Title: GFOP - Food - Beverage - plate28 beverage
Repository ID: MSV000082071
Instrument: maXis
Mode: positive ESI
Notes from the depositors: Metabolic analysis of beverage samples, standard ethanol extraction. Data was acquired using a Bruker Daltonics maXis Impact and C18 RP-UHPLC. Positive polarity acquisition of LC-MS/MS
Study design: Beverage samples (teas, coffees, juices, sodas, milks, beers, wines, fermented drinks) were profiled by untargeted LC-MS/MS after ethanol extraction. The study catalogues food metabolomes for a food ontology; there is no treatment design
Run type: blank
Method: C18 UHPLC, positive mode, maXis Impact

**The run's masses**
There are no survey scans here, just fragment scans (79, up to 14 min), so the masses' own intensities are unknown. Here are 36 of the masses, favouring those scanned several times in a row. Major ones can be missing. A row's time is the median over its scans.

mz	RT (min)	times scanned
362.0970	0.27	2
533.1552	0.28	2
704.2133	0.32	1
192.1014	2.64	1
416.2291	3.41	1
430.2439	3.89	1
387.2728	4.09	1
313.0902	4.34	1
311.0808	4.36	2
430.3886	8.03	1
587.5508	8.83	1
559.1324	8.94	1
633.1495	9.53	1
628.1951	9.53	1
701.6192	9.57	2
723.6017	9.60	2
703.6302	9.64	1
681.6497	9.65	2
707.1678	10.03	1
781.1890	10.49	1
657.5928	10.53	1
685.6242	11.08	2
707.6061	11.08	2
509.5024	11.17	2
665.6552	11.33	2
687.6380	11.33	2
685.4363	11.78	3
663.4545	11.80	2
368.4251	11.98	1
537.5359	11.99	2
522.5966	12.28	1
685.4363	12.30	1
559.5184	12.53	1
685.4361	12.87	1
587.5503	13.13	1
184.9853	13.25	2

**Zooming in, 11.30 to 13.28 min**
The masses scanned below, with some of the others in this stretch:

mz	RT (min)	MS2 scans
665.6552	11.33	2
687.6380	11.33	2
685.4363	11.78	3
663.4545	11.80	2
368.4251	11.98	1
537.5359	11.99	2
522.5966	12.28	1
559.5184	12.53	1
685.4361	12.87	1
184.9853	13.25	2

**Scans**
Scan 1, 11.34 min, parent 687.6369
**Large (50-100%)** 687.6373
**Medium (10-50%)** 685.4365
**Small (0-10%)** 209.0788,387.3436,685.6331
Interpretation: Ion formula C42H84N2NaO3+; adduct and structure open. This ion alone may not settle the call.

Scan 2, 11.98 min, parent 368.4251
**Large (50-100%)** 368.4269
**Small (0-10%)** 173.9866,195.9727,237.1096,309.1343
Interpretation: Tentative composition C25H54N+.

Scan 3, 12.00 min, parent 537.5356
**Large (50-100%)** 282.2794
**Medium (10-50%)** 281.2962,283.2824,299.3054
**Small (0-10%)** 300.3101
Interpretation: Tentatively N-[2-(hexadecanoylamino)ethyl]hexadecanamide, CCCCCCCCCCCCCCCC(=O)NCCNC(=O)CCCCCCCCCCCCCCC or a related isomer (C34H68N2O2, [M+H]+). (p = 0.68).
Peaks:
m/z 281.2962 C18H37N2+
m/z 282.2794 C18H36NO+
m/z 299.3054 C18H39N2O+

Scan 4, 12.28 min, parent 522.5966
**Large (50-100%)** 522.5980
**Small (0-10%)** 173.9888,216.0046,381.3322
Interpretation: Ion formula C36H76N+; adduct and structure open.

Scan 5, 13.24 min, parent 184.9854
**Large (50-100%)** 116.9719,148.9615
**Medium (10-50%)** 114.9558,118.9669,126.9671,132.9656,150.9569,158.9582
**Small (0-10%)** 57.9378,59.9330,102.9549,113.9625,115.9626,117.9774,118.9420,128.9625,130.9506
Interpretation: Reads as inorganic or metal-containing ion. (p = 0.80)

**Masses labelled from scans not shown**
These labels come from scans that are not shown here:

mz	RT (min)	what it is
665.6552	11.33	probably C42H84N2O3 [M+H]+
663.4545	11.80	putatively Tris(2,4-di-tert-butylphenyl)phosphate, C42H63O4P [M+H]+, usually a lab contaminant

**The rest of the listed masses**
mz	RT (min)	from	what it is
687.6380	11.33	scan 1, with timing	probably [M+Na]+ of the molecule that gives 665.6552 (C42H84N2O3)
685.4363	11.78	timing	probably [M+Na]+ of the molecule that gives 663.4545 (putatively Tris(2,4-di-tert-butylphenyl)phosphate), usually a lab contaminant
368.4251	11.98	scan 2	tentatively C25H54N+
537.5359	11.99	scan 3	tentatively N-[2-(hexadecanoylamino)ethyl]hexadecanamide or an isomer, C34H68N2O2 [M+H]+, usually a lab contaminant
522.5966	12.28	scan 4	probably C36H76N+
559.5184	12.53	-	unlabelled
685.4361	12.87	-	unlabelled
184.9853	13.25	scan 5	probably an inorganic or metal-containing ion

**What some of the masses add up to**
- At 11.33 min, 2 masses probably come from one molecule, C42H84N2O3: 665.6552 [M+H]+ and 687.6380 [M+Na]+.
- At 11.80 min, 2 masses probably come from one molecule, putatively Tris(2,4-di-tert-butylphenyl)phosphate (C42H63O4P), usually a lab contaminant: 663.4545 [M+H]+ and 685.4363 [M+Na]+.